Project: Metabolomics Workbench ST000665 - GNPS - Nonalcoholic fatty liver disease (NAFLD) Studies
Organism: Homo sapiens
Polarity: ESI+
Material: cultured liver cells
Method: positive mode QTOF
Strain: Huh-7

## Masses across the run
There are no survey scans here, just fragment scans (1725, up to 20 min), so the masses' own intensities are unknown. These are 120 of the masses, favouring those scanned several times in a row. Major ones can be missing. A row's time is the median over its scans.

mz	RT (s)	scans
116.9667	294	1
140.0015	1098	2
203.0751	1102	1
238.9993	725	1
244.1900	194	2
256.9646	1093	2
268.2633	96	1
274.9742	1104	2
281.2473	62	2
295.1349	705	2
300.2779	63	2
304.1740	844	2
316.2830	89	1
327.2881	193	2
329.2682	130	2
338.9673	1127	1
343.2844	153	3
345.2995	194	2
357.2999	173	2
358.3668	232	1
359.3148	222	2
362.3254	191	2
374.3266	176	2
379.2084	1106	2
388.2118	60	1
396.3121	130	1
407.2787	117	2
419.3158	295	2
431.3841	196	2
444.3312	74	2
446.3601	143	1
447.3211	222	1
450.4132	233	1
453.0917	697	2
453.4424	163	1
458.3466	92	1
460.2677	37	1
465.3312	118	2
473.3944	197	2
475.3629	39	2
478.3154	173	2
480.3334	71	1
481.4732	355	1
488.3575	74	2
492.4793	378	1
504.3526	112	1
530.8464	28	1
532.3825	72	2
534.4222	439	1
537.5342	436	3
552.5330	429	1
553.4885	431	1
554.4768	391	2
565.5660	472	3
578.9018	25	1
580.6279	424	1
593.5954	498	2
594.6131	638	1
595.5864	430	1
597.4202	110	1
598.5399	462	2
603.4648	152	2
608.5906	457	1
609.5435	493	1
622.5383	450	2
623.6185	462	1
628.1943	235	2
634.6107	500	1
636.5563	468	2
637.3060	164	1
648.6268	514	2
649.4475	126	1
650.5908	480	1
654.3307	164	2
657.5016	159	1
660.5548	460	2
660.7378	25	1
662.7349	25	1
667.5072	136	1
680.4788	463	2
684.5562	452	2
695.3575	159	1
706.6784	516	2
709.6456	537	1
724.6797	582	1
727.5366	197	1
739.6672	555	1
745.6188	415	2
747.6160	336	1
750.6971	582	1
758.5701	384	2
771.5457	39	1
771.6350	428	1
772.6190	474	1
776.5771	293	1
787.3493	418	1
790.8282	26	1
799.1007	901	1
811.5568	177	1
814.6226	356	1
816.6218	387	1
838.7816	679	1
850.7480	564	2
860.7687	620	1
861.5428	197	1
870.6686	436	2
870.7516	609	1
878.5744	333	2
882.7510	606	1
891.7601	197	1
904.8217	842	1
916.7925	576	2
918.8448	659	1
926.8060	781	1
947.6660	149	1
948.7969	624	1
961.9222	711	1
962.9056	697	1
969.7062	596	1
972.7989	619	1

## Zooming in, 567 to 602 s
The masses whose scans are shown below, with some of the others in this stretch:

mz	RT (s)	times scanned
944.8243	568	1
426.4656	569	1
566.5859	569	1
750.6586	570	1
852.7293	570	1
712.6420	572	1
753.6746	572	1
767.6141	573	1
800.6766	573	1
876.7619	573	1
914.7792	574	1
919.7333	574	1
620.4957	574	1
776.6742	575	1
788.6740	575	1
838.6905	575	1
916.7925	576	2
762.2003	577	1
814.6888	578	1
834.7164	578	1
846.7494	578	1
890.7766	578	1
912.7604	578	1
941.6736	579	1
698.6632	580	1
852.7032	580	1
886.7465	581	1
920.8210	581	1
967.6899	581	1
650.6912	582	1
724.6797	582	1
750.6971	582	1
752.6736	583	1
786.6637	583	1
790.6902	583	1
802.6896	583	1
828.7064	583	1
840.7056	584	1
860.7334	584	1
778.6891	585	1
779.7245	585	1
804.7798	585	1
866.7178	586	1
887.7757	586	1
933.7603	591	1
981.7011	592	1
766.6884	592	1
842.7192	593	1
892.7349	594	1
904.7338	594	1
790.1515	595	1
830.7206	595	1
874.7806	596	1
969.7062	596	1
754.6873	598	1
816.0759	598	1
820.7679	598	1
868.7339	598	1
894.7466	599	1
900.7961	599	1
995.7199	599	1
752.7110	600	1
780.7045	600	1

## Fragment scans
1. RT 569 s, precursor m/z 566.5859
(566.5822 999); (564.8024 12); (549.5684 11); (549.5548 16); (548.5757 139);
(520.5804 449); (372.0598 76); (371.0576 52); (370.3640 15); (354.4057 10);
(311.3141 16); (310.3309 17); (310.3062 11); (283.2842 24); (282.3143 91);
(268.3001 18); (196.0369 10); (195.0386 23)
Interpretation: Candidate ion formulas, none certain: C37H76NO2+ 0.91. The first would be C37H75NO2 as [M+H]+. If C37H76NO2+: assigned product ions: 548.5757 C37H74NO+, 520.5804 C36H74N+.

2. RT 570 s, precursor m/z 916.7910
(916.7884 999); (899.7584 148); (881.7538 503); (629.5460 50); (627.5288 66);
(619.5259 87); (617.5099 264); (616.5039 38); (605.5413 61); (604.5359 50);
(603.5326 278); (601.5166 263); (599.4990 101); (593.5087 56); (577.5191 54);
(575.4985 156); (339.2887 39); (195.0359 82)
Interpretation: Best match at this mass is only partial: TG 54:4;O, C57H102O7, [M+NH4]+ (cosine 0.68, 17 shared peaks). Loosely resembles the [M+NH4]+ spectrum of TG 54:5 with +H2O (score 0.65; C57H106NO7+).

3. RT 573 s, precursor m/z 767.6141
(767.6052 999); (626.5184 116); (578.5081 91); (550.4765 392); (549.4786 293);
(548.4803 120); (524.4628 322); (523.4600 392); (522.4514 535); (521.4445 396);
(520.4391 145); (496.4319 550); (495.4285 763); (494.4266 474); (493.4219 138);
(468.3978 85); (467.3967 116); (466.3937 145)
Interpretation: Composition C47H84NaO6+; not identified further. Another ion of the same compound would help confirm this.

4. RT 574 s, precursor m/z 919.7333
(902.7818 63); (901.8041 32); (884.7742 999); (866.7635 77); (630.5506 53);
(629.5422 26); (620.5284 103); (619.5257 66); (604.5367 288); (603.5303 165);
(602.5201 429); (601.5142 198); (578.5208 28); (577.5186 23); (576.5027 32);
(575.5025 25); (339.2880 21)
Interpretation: Composition C57H100NaO7+; not identified further. Another ion of the same compound would help confirm this.

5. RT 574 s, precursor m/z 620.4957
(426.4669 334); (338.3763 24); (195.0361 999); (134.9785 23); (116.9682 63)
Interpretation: Candidate ion formulas, none certain: C34H71NO6P+ 0.10.

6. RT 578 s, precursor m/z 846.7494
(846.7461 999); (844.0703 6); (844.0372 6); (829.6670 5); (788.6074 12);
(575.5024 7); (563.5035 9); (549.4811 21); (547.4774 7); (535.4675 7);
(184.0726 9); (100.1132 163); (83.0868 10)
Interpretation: Low-mass fragments fit 100.1132 C6H14N+, 83.0868 C6H11+.

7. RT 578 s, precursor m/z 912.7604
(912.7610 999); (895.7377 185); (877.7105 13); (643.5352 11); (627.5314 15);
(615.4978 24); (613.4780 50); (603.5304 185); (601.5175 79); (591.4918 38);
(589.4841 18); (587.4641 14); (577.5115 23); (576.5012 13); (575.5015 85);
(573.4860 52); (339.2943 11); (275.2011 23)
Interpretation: Composition C55H103NNaO7+; not identified further. Another ion of the same compound would help confirm this. Estimated probability 0.98.
Peak assignments: 577.5115: C36H67NO4+•; 587.4641: C35H64NaO5+; 591.4918: C36H65NO5+•; 603.5304: C37H72NaO4+; 613.4780: C37H66NaO5+; 627.5314: C39H72NaO4+; 643.5352: C41H71O5+; 895.7377: C55H100NaO7+ (loss of NH3); 912.7610: C55H103NNaO7+ (precursor)

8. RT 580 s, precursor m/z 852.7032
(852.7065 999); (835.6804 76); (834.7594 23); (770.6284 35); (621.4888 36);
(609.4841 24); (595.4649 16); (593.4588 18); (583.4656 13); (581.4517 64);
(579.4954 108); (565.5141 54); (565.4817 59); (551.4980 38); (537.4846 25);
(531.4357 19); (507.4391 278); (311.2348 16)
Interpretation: [M+NH4]+ of TG 51:7, C54H90O6 (rule-based lipid annotation).
Peak assignments: 507.4391: C32H59O4+; 565.4817: C35H65O5+; 593.4588: C39H61O4+; 621.4888: C41H65O4+; 770.6284: C48H84NO6+ (loss of C6H10); 835.6804: C54H91O6+ (loss of NH3); 852.7065: C54H94NO6+ (precursor)

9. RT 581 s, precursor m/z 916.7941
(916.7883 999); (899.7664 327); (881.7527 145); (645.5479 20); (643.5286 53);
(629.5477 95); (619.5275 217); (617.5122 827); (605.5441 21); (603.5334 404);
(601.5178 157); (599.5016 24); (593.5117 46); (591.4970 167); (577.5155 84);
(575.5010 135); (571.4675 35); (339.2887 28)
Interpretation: C57H102O7, [M+NH4]+: TG 54:4;O or an isomer (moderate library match). Sum composition; the individual chains are not resolved.
Peak assignments: 599.5016: C39H67O4+; 601.5178: C39H69O4+; 603.5334: C39H71O4+; 617.5122: C39H69O5+; 899.7664: C57H103O7+ (loss of NH3)

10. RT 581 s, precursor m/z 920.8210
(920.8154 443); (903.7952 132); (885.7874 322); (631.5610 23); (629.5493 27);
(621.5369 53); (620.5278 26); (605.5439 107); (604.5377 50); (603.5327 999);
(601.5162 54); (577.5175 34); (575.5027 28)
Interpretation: Tentative composition C57H110NO7+.
Peak assignments: 603.5327: C39H71O4+; 605.5439: C38H71NO4+•; 885.7874: C57H105O6+ (loss of H2O + NH3)

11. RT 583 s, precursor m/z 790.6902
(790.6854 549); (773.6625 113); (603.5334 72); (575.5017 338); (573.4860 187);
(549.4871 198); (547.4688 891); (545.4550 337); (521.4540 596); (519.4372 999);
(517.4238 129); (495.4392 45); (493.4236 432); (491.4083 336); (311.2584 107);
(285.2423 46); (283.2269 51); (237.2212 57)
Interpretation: Level 3: TG 46:3 | C49H88O6 | [M+NH4]+.
Peak assignments: 237.2212: C16H29O+; 283.2269: C17H31O3+; 285.2423: C17H33O3+; 311.2584: C19H35O3+; 491.4083: C31H55O4+; 493.4236: C31H57O4+; 495.4392: C31H59O4+; 517.4238: C33H57O4+; 545.4550: C35H61O4+; 549.4871: C35H65O4+; 573.4860: C37H65O4+; 575.5017: C37H67O4+; 603.5334: C39H71O4+; 773.6625: C49H89O6+ (loss of NH3); 790.6854: C49H92NO6+ (precursor)

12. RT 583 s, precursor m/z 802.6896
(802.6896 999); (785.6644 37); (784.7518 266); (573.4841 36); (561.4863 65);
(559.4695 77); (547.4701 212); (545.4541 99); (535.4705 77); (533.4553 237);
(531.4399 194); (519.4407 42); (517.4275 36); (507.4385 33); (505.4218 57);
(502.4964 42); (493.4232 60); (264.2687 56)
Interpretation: Composition C50H92NO6+; not identified further. Estimated probability 0.95. Class: Glycerolipids.
Peak assignments: 264.2687: C18H34N+; 493.4232: C31H57O4+; 502.4964: C34H64NO+; 517.4275: C33H57O4+; 519.4407: C33H59O4+; 531.4399: C34H59O4+; 533.4553: C34H61O4+; 535.4705: C34H63O4+; 547.4701: C35H63O4+; 561.4863: C36H65O4+; 785.6644: C50H89O6+ (loss of NH3); 802.6896: C50H92NO6+ (precursor)

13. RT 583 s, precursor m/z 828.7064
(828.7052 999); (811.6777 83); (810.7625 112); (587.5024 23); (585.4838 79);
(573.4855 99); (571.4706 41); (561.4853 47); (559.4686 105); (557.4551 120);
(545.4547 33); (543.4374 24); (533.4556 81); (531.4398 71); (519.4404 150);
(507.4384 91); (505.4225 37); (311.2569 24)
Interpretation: [M+NH4]+ of TG 49:5, C52H90O6 (rule-based lipid annotation). Only the total of carbons and double bonds is known.
Peak assignments: 311.2569: C19H35O3+; 519.4404: C33H59O4+; 531.4398: C34H59O4+; 533.4556: C34H61O4+; 545.4547: C35H61O4+; 557.4551: C36H61O4+; 571.4706: C37H63O4+; 573.4855: C37H65O4+; 587.5024: C38H67O4+; 811.6777: C52H91O6+ (loss of NH3); 828.7052: C52H94NO6+ (precursor)

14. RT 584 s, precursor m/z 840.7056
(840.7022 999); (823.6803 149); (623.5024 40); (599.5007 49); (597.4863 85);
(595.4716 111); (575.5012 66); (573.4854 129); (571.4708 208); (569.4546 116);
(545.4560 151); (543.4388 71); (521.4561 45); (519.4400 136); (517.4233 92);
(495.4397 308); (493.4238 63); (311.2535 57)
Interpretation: triacylglycerol; TG 50:6; C53H90O6; [M+NH4]+. Only the total of carbons and double bonds is known.
Peak assignments: 493.4238: C31H57O4+; 495.4397: C31H59O4+; 517.4233: C33H57O4+; 519.4400: C33H59O4+; 521.4561: C33H61O4+; 543.4388: C35H59O4+; 545.4560: C35H61O4+; 569.4546: C37H61O4+; 571.4708: C37H63O4+; 573.4854: C37H65O4+; 575.5012: C37H67O4+; 595.4716: C39H63O4+; 597.4863: C39H65O4+; 623.5024: C41H67O4+; 823.6803: C53H91O6+ (loss of NH3); 840.7022: C53H94NO6+ (precursor)

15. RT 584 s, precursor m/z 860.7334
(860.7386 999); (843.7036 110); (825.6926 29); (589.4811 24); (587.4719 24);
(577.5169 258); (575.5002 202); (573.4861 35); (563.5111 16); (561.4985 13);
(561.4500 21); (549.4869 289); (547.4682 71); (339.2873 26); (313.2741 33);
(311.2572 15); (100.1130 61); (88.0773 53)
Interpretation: Composition C53H98NO7+; not identified further. Estimated probability 0.97. Class: Glycerolipids.
Peak assignments: 311.2572: C19H35O3+; 313.2741: C19H37O3+; 549.4869: C35H65O4+; 561.4500: C35H61O5+; 573.4861: C37H65O4+; 577.5169: C37H69O4+; 587.4719: C37H63O5+; 589.4811: C37H65O5+; 860.7386: C53H98NO7+ (precursor)

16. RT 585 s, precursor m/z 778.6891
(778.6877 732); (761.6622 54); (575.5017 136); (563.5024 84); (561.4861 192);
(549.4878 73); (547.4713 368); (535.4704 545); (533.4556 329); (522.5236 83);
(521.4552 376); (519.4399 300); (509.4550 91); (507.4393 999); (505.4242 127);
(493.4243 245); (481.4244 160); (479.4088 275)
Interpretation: Level 3: TG 45:2 | C48H88O6 | [M+NH4]+.
Peak assignments: 479.4088: C30H55O4+; 481.4244: C30H57O4+; 493.4243: C31H57O4+; 505.4242: C32H57O4+; 507.4393: C32H59O4+; 509.4550: C32H61O4+; 519.4399: C33H59O4+; 521.4552: C33H61O4+; 522.5236: C34H68NO2+; 533.4556: C34H61O4+; 535.4704: C34H63O4+; 547.4713: C35H63O4+; 549.4878: C35H65O4+; 561.4861: C36H65O4+; 563.5024: C36H67O4+; 575.5017: C37H67O4+; 761.6622: C48H89O6+ (loss of NH3); 778.6877: C48H92NO6+ (precursor)

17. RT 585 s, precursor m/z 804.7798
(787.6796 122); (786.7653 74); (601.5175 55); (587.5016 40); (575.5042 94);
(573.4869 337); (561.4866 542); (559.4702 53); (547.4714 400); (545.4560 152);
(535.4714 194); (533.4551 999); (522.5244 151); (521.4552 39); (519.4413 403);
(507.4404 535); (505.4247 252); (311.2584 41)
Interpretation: Tentative composition C52H102NO4+. Much of the strong signal is not assigned to this ion.

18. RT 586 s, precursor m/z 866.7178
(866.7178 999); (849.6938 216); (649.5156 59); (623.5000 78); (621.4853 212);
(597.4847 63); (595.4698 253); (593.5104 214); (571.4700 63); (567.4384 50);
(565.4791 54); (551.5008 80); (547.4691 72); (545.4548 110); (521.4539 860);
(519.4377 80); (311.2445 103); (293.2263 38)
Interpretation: Lipid: TG 52:7 (C55H92O6, [M+NH4]+).
Peak assignments: 293.2263: C22H29+; 545.4548: C35H61O4+; 567.4384: C37H59O4+; 571.4700: C37H63O4+; 595.4698: C39H63O4+; 621.4853: C41H65O4+; 849.6938: C55H93O6+ (loss of NH3); 866.7178: C55H96NO6+ (precursor)

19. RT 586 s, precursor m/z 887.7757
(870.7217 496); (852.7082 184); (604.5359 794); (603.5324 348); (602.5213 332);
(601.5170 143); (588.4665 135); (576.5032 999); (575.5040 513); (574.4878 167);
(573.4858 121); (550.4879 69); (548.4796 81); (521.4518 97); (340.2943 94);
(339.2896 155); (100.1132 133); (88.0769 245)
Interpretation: Low-mass fragments fit 100.1132 C6H14N+, 88.0769 C4H10NO+.

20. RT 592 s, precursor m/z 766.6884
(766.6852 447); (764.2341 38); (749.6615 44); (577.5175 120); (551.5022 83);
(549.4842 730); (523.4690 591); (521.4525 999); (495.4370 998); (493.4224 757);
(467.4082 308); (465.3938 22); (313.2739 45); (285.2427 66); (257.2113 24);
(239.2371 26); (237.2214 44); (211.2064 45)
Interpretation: triacylglycerol; TG 44:1; C47H88O6; [M+NH4]+. Sum composition; the individual chains are not resolved.
Peak assignments: 211.2064: C14H27O+; 237.2214: C16H29O+; 285.2427: C17H33O3+; 313.2739: C19H37O3+; 467.4082: C29H55O4+; 551.5022: C35H67O4+; 577.5175: C37H69O4+; 766.6852: C47H92NO6+ (precursor)

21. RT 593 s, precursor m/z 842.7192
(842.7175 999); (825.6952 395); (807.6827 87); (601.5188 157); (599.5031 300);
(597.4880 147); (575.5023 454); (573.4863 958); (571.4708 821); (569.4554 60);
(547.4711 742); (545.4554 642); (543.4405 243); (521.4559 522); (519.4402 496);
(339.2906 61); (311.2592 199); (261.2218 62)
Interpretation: Lipid: TG 50:5 (C53H92O6, [M+NH4]+). Only the total of carbons and double bonds is known.
Peak assignments: 261.2218: C18H29O+; 311.2592: C19H35O3+; 339.2906: C21H39O3+; 519.4402: C33H59O4+; 521.4559: C33H61O4+; 543.4405: C35H59O4+; 545.4554: C35H61O4+; 547.4711: C35H63O4+; 569.4554: C37H61O4+; 571.4708: C37H63O4+; 573.4863: C37H65O4+; 575.5023: C37H67O4+; 597.4880: C39H65O4+; 599.5031: C39H67O4+; 601.5188: C39H69O4+; 825.6952: C53H93O6+ (loss of NH3); 842.7175: C53H96NO6+ (precursor)

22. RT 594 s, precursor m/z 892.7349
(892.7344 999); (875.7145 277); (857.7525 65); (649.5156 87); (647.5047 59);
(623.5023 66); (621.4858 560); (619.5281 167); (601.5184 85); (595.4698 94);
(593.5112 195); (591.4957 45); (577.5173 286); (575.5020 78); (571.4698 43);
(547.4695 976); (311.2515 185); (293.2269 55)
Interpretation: Lipid: TG 54:8 (C57H94O6, [M+NH4]+). Sum composition; the individual chains are not resolved.
Peak assignments: 293.2269: C22H29+; 571.4698: C37H63O4+; 575.5020: C37H67O4+; 577.5173: C37H69O4+; 595.4698: C39H63O4+; 601.5184: C39H69O4+; 619.5281: C39H71O5+; 621.4858: C41H65O4+; 623.5023: C41H67O4+; 647.5047: C43H67O4+; 875.7145: C57H95O6+ (loss of NH3); 892.7344: C57H98NO6+ (precursor)

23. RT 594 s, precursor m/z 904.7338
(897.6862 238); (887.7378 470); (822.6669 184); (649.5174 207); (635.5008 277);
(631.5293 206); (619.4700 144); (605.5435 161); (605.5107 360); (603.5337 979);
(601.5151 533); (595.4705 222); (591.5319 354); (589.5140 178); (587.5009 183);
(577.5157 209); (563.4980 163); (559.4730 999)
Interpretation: Tentative composition C58H98NO6+. Estimated probability 0.76.
Peak assignments: 559.4730: C36H63O4+; 595.4705: C39H63O4+; 603.5337: C39H71O4+; 605.5435: C38H71NO4+•; 619.4700: C41H63O4+; 631.5293: C40H71O5+; 635.5008: C42H67O4+; 649.5174: C43H69O4+; 822.6669: C52H88NO6+ (loss of C6H10); 887.7378: C58H97NO5+•

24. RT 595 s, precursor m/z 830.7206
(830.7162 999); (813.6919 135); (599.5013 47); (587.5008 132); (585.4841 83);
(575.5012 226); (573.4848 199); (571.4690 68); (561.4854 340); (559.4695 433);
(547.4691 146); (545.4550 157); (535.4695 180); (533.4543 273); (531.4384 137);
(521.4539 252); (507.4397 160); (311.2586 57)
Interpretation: Level 4: C52H96NO6+.
Peak assignments: 311.2586: C19H35O3+; 507.4397: C32H59O4+; 533.4543: C34H61O4+; 545.4550: C35H61O4+; 575.5012: C37H67O4+; 599.5013: C39H67O4+; 830.7162: C52H96NO6+ (precursor)

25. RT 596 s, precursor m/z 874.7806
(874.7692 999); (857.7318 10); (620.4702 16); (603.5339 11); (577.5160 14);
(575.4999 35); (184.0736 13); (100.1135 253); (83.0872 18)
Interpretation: Composition C55H104NO6+; not identified further. Estimated probability 0.92.
Peak assignments: 603.5339: C39H71O4+

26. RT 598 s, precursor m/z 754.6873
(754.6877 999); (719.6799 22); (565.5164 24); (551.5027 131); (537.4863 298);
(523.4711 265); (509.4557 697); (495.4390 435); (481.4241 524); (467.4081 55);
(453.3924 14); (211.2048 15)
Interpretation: [M+NH4]+ of TG 43:0, C46H88O6 (rule-based lipid annotation). Sum composition; the individual chains are not resolved.
Peak assignments: 467.4081: C29H55O4+; 481.4241: C30H57O4+; 495.4390: C31H59O4+; 509.4557: C32H61O4+; 523.4711: C33H63O4+; 537.4863: C34H65O4+; 551.5027: C35H67O4+; 754.6877: C46H92NO6+ (precursor)

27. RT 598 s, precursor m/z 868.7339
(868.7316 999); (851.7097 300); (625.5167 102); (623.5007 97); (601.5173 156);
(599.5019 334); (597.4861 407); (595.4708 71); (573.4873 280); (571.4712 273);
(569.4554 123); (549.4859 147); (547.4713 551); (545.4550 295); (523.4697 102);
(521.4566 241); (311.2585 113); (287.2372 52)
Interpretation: [M+NH4]+ of TG 52:6, C55H94O6 (rule-based lipid annotation). Only the total of carbons and double bonds is known.
Peak assignments: 287.2372: C20H31O+; 311.2585: C19H35O3+; 521.4566: C33H61O4+; 545.4550: C35H61O4+; 547.4713: C35H63O4+; 549.4859: C35H65O4+; 569.4554: C37H61O4+; 571.4712: C37H63O4+; 573.4873: C37H65O4+; 595.4708: C39H63O4+; 597.4861: C39H65O4+; 599.5019: C39H67O4+; 601.5173: C39H69O4+; 625.5167: C41H69O4+; 851.7097: C55H95O6+ (loss of NH3); 868.7316: C55H98NO6+ (precursor)

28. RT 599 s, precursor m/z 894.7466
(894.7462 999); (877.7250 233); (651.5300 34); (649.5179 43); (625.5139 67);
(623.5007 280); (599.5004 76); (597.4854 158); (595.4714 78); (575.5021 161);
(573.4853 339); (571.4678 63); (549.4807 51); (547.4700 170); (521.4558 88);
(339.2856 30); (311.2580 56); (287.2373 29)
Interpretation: Lipid: TG 54:7 (C57H96O6, [M+NH4]+). Sum composition; the individual chains are not resolved.
Peak assignments: 287.2373: C20H31O+; 311.2580: C19H35O3+; 521.4558: C33H61O4+; 547.4700: C35H63O4+; 549.4807: C34H63NO4+•; 575.5021: C37H67O4+; 595.4714: C39H63O4+; 597.4854: C39H65O4+; 649.5179: C43H69O4+; 877.7250: C57H97O6+ (loss of NH3)

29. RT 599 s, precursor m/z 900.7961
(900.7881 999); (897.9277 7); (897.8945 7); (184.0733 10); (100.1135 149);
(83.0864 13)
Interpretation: Low-mass fragments fit 100.1135 C6H14N+, 83.0864 C6H11+.

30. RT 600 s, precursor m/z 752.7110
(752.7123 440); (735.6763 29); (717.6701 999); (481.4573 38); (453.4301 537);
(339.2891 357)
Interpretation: Composition C47H94NO5+; not identified further.

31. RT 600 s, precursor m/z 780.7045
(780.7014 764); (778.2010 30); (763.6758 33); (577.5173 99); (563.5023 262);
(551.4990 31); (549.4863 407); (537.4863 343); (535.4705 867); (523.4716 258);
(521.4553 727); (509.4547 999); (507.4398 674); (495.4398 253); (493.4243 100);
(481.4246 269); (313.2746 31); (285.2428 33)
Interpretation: Lipid: TG 45:1 (C48H90O6, [M+NH4]+). Only the total of carbons and double bonds is known.
Peak assignments: 481.4246: C30H57O4+; 493.4243: C31H57O4+; 495.4398: C31H59O4+; 507.4398: C32H59O4+; 509.4547: C32H61O4+; 521.4553: C33H61O4+; 523.4716: C33H63O4+; 535.4705: C34H63O4+; 537.4863: C34H65O4+; 549.4863: C35H65O4+; 563.5023: C36H67O4+; 577.5173: C37H69O4+; 780.7014: C48H94NO6+ (precursor)

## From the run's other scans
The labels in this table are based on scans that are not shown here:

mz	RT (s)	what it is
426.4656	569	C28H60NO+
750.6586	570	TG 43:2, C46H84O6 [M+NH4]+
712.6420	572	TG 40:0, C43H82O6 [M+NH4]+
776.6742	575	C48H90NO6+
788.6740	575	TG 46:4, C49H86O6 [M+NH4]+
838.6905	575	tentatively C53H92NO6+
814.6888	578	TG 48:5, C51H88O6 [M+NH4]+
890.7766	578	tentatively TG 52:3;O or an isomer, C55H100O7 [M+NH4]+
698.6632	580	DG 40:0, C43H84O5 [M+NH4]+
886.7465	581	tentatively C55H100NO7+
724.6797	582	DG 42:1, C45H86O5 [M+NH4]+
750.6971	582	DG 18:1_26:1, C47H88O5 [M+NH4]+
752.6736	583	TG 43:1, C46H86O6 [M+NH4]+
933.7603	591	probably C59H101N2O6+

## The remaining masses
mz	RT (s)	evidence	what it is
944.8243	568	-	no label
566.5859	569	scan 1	no label
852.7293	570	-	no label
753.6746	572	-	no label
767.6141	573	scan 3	probably C47H84NaO6+
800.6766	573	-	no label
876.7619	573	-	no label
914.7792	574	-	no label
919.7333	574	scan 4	probably C57H100NaO7+
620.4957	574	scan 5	no label
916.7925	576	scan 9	tentatively TG 54:4;O or an isomer, C57H102O7 [M+NH4]+
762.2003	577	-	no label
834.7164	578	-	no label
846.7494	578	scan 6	no label
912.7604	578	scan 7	probably C55H103NNaO7+
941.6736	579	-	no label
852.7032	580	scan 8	TG 51:7, C54H90O6 [M+NH4]+
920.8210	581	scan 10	tentatively C57H110NO7+
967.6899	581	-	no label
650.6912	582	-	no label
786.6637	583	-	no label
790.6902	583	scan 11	TG 46:3, C49H88O6 [M+NH4]+
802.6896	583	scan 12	C50H92NO6+
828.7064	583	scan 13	TG 49:5, C52H90O6 [M+NH4]+
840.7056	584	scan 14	TG 50:6, C53H90O6 [M+NH4]+
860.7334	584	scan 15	C53H98NO7+
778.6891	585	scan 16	TG 45:2, C48H88O6 [M+NH4]+
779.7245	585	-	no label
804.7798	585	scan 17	tentatively C52H102NO4+ (the spectrum may be mixed)
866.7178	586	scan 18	TG 52:7, C55H92O6 [M+NH4]+
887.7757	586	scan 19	no label
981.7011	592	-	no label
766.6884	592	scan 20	TG 44:1, C47H88O6 [M+NH4]+
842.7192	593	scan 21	TG 50:5, C53H92O6 [M+NH4]+
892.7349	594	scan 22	TG 54:8, C57H94O6 [M+NH4]+
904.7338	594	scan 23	tentatively C58H98NO6+
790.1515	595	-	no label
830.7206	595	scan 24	C52H96NO6+
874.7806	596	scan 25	C55H104NO6+
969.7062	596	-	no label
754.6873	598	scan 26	TG 43:0, C46H88O6 [M+NH4]+
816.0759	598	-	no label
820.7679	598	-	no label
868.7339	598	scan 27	TG 52:6, C55H94O6 [M+NH4]+
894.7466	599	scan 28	TG 54:7, C57H96O6 [M+NH4]+
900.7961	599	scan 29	no label
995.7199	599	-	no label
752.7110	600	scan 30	probably C47H94NO5+
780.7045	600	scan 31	TG 45:1, C48H90O6 [M+NH4]+